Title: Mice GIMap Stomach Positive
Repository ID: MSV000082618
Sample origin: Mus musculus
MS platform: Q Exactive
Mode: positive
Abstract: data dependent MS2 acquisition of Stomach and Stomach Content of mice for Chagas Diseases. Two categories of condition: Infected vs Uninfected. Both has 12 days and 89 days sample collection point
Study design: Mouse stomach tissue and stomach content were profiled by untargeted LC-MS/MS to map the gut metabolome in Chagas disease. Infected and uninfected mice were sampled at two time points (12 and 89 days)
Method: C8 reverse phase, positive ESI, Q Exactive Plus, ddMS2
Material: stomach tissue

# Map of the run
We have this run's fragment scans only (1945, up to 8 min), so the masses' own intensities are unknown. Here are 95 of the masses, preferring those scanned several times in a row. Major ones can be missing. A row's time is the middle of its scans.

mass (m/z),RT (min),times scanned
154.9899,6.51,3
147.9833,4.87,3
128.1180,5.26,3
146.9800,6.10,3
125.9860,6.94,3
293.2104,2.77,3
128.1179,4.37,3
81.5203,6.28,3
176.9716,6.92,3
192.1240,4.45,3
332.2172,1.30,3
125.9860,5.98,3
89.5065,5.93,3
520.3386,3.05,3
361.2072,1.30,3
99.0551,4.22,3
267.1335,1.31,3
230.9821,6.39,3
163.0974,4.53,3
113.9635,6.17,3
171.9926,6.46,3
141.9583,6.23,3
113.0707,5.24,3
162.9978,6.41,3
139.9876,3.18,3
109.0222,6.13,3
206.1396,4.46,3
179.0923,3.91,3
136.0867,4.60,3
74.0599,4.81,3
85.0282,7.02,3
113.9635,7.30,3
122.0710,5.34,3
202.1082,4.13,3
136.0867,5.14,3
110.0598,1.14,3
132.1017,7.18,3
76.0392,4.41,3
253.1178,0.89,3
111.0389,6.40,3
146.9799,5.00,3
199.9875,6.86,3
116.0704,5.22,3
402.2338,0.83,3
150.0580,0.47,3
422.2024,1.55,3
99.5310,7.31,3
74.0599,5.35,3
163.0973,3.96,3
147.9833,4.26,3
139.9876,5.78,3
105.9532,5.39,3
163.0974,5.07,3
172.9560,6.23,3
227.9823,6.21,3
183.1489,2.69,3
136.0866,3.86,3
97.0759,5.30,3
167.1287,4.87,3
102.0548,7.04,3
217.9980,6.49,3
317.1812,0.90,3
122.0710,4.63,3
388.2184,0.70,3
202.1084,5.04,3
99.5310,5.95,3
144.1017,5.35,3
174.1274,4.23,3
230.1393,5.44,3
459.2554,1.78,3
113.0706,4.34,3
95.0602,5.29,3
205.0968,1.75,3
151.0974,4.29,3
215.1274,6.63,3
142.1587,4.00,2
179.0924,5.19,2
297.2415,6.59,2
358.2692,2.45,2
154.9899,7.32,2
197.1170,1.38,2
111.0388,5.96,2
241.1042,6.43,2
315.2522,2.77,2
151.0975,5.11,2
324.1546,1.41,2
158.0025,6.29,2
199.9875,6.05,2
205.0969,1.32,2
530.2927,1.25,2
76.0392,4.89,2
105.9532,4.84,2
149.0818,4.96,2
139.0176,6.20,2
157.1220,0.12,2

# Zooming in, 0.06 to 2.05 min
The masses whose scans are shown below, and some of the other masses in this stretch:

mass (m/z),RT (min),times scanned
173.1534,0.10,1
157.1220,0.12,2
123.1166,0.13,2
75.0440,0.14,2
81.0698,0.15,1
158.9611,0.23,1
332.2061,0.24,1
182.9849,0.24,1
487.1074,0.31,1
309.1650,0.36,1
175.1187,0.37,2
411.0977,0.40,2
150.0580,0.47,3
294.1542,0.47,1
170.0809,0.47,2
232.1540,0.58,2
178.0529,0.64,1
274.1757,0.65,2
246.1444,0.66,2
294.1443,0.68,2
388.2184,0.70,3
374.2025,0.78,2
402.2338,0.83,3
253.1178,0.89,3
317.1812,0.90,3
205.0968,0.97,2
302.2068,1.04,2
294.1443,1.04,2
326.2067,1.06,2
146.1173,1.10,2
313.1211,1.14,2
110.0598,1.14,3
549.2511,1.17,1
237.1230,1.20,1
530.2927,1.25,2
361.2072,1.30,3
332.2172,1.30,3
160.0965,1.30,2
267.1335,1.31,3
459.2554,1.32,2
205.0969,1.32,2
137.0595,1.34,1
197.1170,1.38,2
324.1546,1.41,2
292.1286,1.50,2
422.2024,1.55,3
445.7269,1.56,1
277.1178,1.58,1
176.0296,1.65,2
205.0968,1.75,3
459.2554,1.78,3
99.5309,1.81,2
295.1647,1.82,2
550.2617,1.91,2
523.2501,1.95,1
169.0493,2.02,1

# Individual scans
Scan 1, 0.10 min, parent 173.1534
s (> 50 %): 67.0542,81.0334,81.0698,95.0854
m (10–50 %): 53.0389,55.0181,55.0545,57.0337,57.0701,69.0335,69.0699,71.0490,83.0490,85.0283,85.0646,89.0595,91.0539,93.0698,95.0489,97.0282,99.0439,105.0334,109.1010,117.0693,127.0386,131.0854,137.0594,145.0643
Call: Ion formula C10H21O2+; adduct and structure open. Estimated probability 1.00.
Fragment ions: 109.1010 = C8H13+; 95.0854 = C7H11+; 93.0698 = C7H9+; 85.0646 = C5H9O+ loss of C5H12O; 83.0490 = C5H7O+; 81.0698 = C6H9+; 71.0490 = C4H7O+; 69.0699 = C5H9+; 69.0335 = C4H5O+; 67.0542 = C5H7+; 57.0701 = C4H9+; 57.0337 = C3H5O+; 55.0545 = C4H7+; 55.0181 = C3H3O+; 53.0389 = C4H5+

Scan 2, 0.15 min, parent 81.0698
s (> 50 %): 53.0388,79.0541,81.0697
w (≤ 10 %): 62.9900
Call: Ion formula C6H9+; adduct and structure open. Estimated probability 0.99.
Fragment ions: 81.0697 = C6H9+ precursor; 53.0388 = C4H5+ loss of C2H4

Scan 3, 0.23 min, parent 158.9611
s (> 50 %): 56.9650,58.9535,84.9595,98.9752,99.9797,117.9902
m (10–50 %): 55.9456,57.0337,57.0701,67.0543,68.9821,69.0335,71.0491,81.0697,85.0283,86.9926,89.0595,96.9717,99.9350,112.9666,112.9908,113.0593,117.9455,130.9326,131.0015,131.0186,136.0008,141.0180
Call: Likely inorganic or metal-containing ion. This scan alone may not settle the call. Estimated probability 0.78.

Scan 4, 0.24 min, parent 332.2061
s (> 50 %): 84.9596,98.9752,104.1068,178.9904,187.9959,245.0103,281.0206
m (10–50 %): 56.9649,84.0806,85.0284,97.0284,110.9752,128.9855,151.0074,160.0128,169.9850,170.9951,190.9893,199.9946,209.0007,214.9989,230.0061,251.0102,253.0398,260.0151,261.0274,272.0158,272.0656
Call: Reads as calcium adduct ion (CaC11H33N4O3Na+). Estimated probability 0.53.

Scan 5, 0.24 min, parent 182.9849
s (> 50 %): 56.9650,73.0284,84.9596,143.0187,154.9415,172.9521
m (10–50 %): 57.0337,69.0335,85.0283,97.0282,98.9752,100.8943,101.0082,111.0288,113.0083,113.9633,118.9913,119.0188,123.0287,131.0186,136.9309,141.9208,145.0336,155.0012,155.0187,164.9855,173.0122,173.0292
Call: Likely inorganic or metal-containing ion. This scan alone may not settle the call. Estimated probability 0.78.

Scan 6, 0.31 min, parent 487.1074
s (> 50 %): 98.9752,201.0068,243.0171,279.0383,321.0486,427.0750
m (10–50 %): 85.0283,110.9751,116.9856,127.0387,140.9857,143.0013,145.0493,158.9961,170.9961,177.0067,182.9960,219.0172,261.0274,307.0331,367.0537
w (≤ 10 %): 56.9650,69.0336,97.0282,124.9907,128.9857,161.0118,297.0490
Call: Small ions: 145.0493 C6H9O4+, 127.0387 C6H7O3+, 97.0282 C5H5O2+, 85.0283 C4H5O2+, 69.0336 C4H5O+. No confident formula. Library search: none.

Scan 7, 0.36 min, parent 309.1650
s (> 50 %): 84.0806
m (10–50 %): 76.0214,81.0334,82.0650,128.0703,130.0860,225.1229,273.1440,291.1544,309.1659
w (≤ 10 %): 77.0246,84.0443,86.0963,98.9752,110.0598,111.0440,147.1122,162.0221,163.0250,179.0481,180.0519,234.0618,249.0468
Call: Level 3: C12H24N2O7 | [M+H]+ | fructosyl-lysine or isomer | OC(CO)C(O)C(O)C(=O)CNCCCCC(N)C(=O)O. Compound class: Carboxylic acids and derivatives.
Fragment ions: 309.1659 = C12H25N2O7+ precursor; 291.1544 = C12H23N2O6+ loss of H2O; 273.1440 = C12H21N2O5+ loss of 2 H2O; 225.1229 = C11H17N2O3+; 147.1122 = C6H15N2O2+; 130.0860 = C6H12NO2+; 128.0703 = C6H10NO2+; 111.0440 = C6H7O2+; 110.0598 = C6H8NO+; 86.0963 = C5H12N+; 84.0806 = C5H10N+; 82.0650 = C5H8N+; 81.0334 = C5H5O+

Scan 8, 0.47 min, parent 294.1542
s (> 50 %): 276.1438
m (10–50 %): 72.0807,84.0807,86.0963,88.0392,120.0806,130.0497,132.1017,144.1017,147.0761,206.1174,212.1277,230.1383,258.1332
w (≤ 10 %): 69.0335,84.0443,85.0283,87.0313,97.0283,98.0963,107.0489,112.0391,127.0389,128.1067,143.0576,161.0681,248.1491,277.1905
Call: C12H24NO7+; most likely C12H23NO7 as [M+H]+. No structure assigned. Estimated probability 0.90. Likely class: Carboxylic acids and derivatives.
Fragment ions: 276.1438 = C12H22NO6+ loss of H2O; 258.1332 = C12H20NO5+ loss of 2 H2O; 248.1491 = C11H22NO5+ loss of CH2O2; 230.1383 = C11H20NO4+ loss of CH2O2 + H2O; 212.1277 = C11H18NO3+; 144.1017 = C7H14NO2+; 132.1017 = C6H14NO2+; 130.0497 = C5H8NO3+; 128.1067 = C7H14NO+; 127.0389 = C6H7O3+; 120.0806 = C8H10N+; 112.0391 = C5H6NO2+; 107.0489 = C7H7O+; 98.0963 = C6H12N+; 97.0283 = C5H5O2+; 88.0392 = C3H6NO2+; 86.0963 = C5H12N+; 85.0283 = C4H5O2+; 84.0807 = C5H10N+; 84.0443 = C4H6NO+; 72.0807 = C4H10N+; 69.0335 = C4H5O+
Possible structures for C12H23NO7 [M+H]+ (probability): CC(C)CC(NC(C=O)C(O)C(O)C(O)CO)C(=O)O, p=7%; CC(C)CC(NCC(=O)C(O)C(O)C(O)CO)C(=O)O, p=6%; other, p=87%

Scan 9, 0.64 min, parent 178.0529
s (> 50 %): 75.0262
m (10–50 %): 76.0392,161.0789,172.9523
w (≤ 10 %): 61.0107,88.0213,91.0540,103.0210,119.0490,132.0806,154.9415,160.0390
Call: C6H12NO3S+; most likely C6H11NO3S as [M+H]+. No structure assigned. The call may need more than this one scan. Estimated probability 0.70.
Fragment ions: 103.0210 = C4H7OS+ loss of C2H5NO2; 88.0213 = C3H6NS+ loss of C3H6O3; 76.0392 = C2H6NO2+; 75.0262 = C3H7S+; 61.0107 = C2H5S+
Possible structures for C6H11NO3S [M+H]+ (probability): 2-(3-methylsulfanylpropanoylamino)acetic acid, CSCCC(=O)NCC(=O)O (in silico), p=15%; other, p=85%

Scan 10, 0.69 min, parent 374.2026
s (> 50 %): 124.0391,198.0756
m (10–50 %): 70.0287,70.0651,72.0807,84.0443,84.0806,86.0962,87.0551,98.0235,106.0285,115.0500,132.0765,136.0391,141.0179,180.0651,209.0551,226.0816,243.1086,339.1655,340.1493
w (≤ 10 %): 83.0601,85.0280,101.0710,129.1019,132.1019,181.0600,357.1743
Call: C15H28N5O6+; most likely C15H27N5O6 as [M+H]+. No structure assigned. Estimated probability 0.99.
Fragment ions: 339.1655 = C15H23N4O5+ loss of H2O + NH3; 243.1086 = C9H15N4O4+; 226.0816 = C9H12N3O4+; 198.0756 = C9H12NO4+; 181.0600 = C8H9N2O3+; 180.0651 = C9H10NO3+; 141.0179 = C6H5O4+; 136.0391 = C7H6NO2+; 132.1019 = C6H14NO2+; 132.0765 = C4H10N3O2+; 129.1019 = C6H13N2O+; 124.0391 = C6H6NO2+; 115.0500 = C4H7N2O2+; 106.0285 = C6H4NO+; 101.0710 = C4H9N2O+; 98.0235 = C4H4NO2+; 87.0551 = C3H7N2O+; 86.0962 = C5H12N+; 85.0280 = C4H5O2+; 84.0806 = C5H10N+; 84.0443 = C4H6NO+; 83.0601 = C4H7N2+; 72.0807 = C4H10N+; 70.0651 = C4H8N+; 70.0287 = C3H4NO+

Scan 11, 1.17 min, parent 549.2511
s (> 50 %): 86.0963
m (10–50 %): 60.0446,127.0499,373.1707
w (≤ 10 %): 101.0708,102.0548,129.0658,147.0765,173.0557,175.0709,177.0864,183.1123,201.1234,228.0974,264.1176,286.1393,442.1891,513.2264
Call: C21H37N6O11+; most likely C21H36N6O11 as [M+H]+. No structure assigned. Estimated probability 0.99. Likely class: Polypeptides.
Fragment ions: 286.1393 = C12H20N3O5+; 264.1176 = C9H18N3O6+; 228.0974 = C9H14N3O4+; 201.1234 = C9H17N2O3+; 183.1123 = C9H15N2O2+; 177.0864 = C6H13N2O4+; 175.0709 = C6H11N2O4+; 147.0765 = C5H11N2O3+; 129.0658 = C5H9N2O2+; 127.0499 = C5H7N2O2+; 102.0548 = C4H8NO2+; 101.0708 = C4H9N2O+; 86.0963 = C5H12N+; 60.0446 = C2H6NO+

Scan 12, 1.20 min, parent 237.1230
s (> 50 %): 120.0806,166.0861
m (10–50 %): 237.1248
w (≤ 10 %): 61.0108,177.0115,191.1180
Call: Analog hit: Glycyl-L-phenylalanine | NCC(=O)NC(Cc1ccccc1)C(=O)O | [M+H]+ | delta +14.0157 | +CH2. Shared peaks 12, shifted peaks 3. Likely C12H16N2O3, observed as [M+H]+. Treat the relationship as a lead only.
Fragment ions: 237.1248 = C12H17N2O3+ precursor; 191.1180 = C11H15N2O+ loss of CH2O2; 166.0861 = C9H12NO2+ loss of C3H5NO; 120.0806 = C8H10N+

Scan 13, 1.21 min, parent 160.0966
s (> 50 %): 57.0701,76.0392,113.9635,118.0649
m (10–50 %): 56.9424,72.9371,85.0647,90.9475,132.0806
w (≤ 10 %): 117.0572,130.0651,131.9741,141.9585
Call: C7H14NO3+; most likely C7H13NO3 as [M+H]+. No structure assigned. Estimated probability 0.98. Likely class: Carboxylic acids and derivatives.
Fragment ions: 85.0647 = C5H9O+ loss of C2H5NO2; 76.0392 = C2H6NO2+ loss of C5H8O; 57.0701 = C4H9+
Possible structures for C7H13NO3 [M+H]+ (probability): Gly-C5:0, CCCCC(=O)NCC(=O)O, p=30%; Isovalerylglycine, CC(C)CC(=O)NCC(=O)O, p=15%; 2-methylbutyrylglycine, CCC(C)C(=O)NCC(=O)O, p=5%; other, p=50%

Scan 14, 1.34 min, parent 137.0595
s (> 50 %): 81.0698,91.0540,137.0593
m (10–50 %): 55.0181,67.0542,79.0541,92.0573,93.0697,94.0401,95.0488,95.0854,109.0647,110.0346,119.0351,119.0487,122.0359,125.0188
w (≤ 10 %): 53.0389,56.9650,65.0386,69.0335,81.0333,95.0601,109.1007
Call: Ion formula C8H9O2+; adduct and structure open. May be an in-source fragment. Estimated probability 1.00.
Fragment ions: 137.0593 = C8H9O2+ precursor; 122.0359 = C7H6O2+•; 119.0487 = C8H7O+ loss of H2O; 109.0647 = C7H9O+ loss of CO; 95.0488 = C6H7O+ loss of C2H2O; 93.0697 = C7H9+ loss of CO2; 91.0540 = C7H7+ loss of CH2O2; 81.0698 = C6H9+ loss of C2O2; 81.0333 = C5H5O+ loss of C3H4O; 79.0541 = C6H7+ loss of C2H2O2; 69.0335 = C4H5O+ loss of C4H4O; 67.0542 = C5H7+ loss of C3H2O2; 65.0386 = C5H5+ loss of C3H4O2; 55.0181 = C3H3O+ loss of C5H6O; 53.0389 = C4H5+ loss of C4H4O2

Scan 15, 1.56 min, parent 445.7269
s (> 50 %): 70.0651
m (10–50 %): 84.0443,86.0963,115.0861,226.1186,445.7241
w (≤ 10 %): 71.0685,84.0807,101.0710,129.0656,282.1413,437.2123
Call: Small ions: 129.0656 C5H9N2O2+, 115.0861 C5H11N2O+, 101.0710 C4H9N2O+, 86.0963 C5H12N+, 84.0807 C5H10N+, 84.0443 C4H6NO+, 70.0651 C4H8N+. Possible markers: 86.0963 (leucine or isoleucine immonium), 84.0443 (glutamate or glutamine fragment), 70.0651 (proline immonium). No confident formula. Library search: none.

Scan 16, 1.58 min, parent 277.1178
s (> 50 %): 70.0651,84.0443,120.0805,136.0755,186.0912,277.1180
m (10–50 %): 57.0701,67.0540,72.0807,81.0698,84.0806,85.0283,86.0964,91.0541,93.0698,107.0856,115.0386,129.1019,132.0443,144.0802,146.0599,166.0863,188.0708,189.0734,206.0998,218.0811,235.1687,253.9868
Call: Best ion formula, uncertain: C14H17N2O4+. Estimated probability 0.80.
Fragment ions: 277.1180 = C14H17N2O4+ precursor; 218.0811 = C12H12NO3+ loss of C2H5NO; 188.0708 = C11H10NO2+ loss of C3H7NO2; 186.0912 = C12H12NO+ loss of C2H5NO3; 166.0863 = C9H12NO2+; 146.0599 = C9H8NO+; 144.0802 = C10H10N+; 136.0755 = C8H10NO+; 132.0443 = C8H6NO+; 129.1019 = C6H13N2O+; 120.0805 = C8H10N+; 115.0386 = C5H7O3+; 107.0856 = C8H11+; 93.0698 = C7H9+; 91.0541 = C7H7+; 86.0964 = C5H12N+; 85.0283 = C4H5O2+; 84.0806 = C5H10N+; 84.0443 = C4H6NO+; 81.0698 = C6H9+; 72.0807 = C4H10N+; 70.0651 = C4H8N+; 67.0540 = C5H7+; 57.0701 = C4H9+

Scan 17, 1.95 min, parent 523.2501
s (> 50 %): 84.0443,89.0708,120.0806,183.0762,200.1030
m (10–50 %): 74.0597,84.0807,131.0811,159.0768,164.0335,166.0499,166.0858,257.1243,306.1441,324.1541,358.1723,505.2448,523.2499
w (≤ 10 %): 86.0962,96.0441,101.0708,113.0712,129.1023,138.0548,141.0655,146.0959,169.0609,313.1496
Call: C23H35N6O8+; most likely C23H34N6O8 as [M+H]+. No structure assigned. Estimated probability 0.99. Likely class: Polypeptides.
Fragment ions: 523.2499 = C23H35N6O8+ precursor; 358.1723 = C14H24N5O6+; 324.1541 = C15H22N3O5+; 313.1496 = C13H21N4O5+; 306.1441 = C15H20N3O4+; 257.1243 = C10H17N4O4+; 200.1030 = C8H14N3O3+; 183.0762 = C8H11N2O3+; 169.0609 = C7H9N2O3+; 166.0858 = C9H12NO2+; 166.0499 = C8H8NO3+; 164.0335 = C8H6NO3+; 159.0768 = C6H11N2O3+; 146.0959 = C10H12N+; 141.0655 = C6H9N2O2+; 138.0548 = C7H8NO2+; 131.0811 = C5H11N2O2+; 129.1023 = C6H13N2O+; 120.0806 = C8H10N+; 113.0712 = C5H9N2O+; 101.0708 = C4H9N2O+; 96.0441 = C5H6NO+; 89.0708 = C3H9N2O+; 86.0962 = C5H12N+; 84.0807 = C5H10N+; 84.0443 = C4H6NO+; 74.0597 = C3H8NO+
Possible structures for C23H34N6O8 [M+H]+ (probability): CC(N)C(=O)NC(CCC(N)=O)C(=O)NCC(=O)NC(C(=O)NC(Cc1ccccc1)C(=O)O)C(C)O (in silico), p=16%; other, p=84%

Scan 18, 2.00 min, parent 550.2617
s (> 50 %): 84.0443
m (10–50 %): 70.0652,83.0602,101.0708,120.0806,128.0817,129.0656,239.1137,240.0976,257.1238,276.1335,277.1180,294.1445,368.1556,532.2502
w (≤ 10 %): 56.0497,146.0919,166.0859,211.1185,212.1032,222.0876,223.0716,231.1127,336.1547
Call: C24H36N7O8+; most likely C24H35N7O8 as [M+H]+. No structure assigned. Estimated probability 0.95. Likely class: Polypeptides.
Fragment ions: 532.2502 = C24H34N7O7+ loss of H2O; 368.1556 = C15H22N5O6+; 336.1547 = C16H22N3O5+; 294.1445 = C14H20N3O4+; 277.1180 = C14H17N2O4+; 276.1335 = C14H18N3O3+; 257.1238 = C10H17N4O4+; 240.0976 = C10H14N3O4+; 239.1137 = C10H15N4O3+; 231.1127 = C13H15N2O2+; 222.0876 = C10H12N3O3+; 212.1032 = C9H14N3O3+; 211.1185 = C9H15N4O2+; 166.0859 = C9H12NO2+; 146.0919 = C5H12N3O2+; 129.0656 = C5H9N2O2+; 128.0817 = C5H10N3O+; 120.0806 = C8H10N+; 101.0708 = C4H9N2O+; 84.0443 = C4H6NO+; 83.0602 = C4H7N2+; 70.0652 = C4H8N+; 56.0497 = C3H6N+
Possible structures for C24H35N7O8 [M+H]+ (probability): NC(=O)CCC(N)C(=O)NC(CCC(N)=O)C(=O)NC(CCC(N)=O)C(=O)NC(Cc1ccccc1)C(=O)O (in silico), p=22%; other, p=78%

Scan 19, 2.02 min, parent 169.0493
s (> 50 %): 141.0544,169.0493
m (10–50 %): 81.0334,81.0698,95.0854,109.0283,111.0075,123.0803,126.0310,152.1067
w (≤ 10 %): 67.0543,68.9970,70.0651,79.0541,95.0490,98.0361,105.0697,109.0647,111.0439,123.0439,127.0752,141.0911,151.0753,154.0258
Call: C8H9O4+; most likely C8H8O4 as [M+H]+. No structure assigned. Estimated probability 0.87.
Fragment ions: 169.0493 = C8H9O4+ precursor; 141.0544 = C7H9O3+ loss of CO; 126.0310 = C6H6O3+•; 123.0439 = C7H7O2+ loss of CH2O2; 111.0439 = C6H7O2+ loss of C2H2O2; 111.0075 = C5H3O3+ loss of C3H6O; 109.0283 = C6H5O2+ loss of C2H4O2; 95.0490 = C6H7O+ loss of C2H2O3; 81.0698 = C6H9+ loss of C2O4; 81.0334 = C5H5O+ loss of C3H4O3; 79.0541 = C6H7+ loss of C2H2O4; 68.9970 = C3HO2+; 67.0543 = C5H7+

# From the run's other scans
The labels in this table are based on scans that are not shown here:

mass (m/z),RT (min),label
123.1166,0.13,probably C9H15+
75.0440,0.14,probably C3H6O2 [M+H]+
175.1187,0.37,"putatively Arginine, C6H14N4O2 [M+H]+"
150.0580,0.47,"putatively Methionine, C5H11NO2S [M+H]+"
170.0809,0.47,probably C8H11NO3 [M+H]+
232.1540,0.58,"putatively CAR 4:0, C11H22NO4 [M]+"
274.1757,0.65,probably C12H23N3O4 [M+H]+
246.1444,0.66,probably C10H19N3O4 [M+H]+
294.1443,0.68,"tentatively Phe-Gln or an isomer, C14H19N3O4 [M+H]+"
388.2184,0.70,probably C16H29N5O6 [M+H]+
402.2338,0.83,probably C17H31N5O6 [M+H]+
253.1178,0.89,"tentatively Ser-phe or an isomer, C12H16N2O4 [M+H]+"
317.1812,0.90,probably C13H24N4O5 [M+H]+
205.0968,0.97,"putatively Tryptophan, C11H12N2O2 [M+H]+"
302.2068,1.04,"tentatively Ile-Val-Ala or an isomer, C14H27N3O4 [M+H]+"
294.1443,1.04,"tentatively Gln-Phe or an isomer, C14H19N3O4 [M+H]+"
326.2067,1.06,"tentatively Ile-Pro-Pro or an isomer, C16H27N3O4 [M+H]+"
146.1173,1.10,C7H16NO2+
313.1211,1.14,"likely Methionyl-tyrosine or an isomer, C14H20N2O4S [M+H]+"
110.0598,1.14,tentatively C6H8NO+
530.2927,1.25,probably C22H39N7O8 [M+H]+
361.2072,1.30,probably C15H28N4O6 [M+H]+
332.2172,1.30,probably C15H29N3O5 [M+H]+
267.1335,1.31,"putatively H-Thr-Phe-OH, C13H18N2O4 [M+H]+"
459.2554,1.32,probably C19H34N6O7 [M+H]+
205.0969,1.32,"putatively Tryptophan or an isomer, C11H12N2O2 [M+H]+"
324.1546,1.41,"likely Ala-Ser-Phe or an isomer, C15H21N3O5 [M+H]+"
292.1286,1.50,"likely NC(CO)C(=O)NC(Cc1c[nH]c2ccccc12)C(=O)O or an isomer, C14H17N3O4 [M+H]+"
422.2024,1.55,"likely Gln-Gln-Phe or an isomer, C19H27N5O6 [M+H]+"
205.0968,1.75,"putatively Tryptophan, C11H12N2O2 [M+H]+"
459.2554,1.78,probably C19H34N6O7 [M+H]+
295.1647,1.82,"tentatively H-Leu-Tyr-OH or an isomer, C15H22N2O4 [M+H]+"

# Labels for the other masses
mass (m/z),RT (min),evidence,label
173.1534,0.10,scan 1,C10H21O2+
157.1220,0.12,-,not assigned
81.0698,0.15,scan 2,C6H9+
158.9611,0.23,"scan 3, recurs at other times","probably an inorganic or metal-containing ion (perhaps background, or a peak's tail)"
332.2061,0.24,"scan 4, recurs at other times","probably a calcium adduct ion (perhaps background, or a peak's tail)"
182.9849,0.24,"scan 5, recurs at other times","probably an inorganic or metal-containing ion (perhaps background, or a peak's tail)"
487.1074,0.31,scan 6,not assigned
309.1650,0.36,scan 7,"tentatively fructosyl-lysine or an isomer, C12H24N2O7 [M+H]+"
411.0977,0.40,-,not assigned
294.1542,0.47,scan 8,probably C12H23NO7 [M+H]+
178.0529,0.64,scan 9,probably C6H11NO3S [M+H]+
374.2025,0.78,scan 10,probably C15H27N5O6 [M+H]+
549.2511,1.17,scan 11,probably C21H36N6O11 [M+H]+
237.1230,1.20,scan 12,probably C12H16N2O3 [M+H]+
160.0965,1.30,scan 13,probably C7H13NO3 [M+H]+
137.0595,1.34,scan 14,C8H9O2+
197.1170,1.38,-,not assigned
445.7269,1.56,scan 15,not assigned
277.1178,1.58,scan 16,tentatively C14H17N2O4+
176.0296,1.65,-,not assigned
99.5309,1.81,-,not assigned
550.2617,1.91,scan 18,probably C24H35N7O8 [M+H]+
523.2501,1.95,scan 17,probably C23H34N6O8 [M+H]+
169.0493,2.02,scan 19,probably C8H8O4 [M+H]+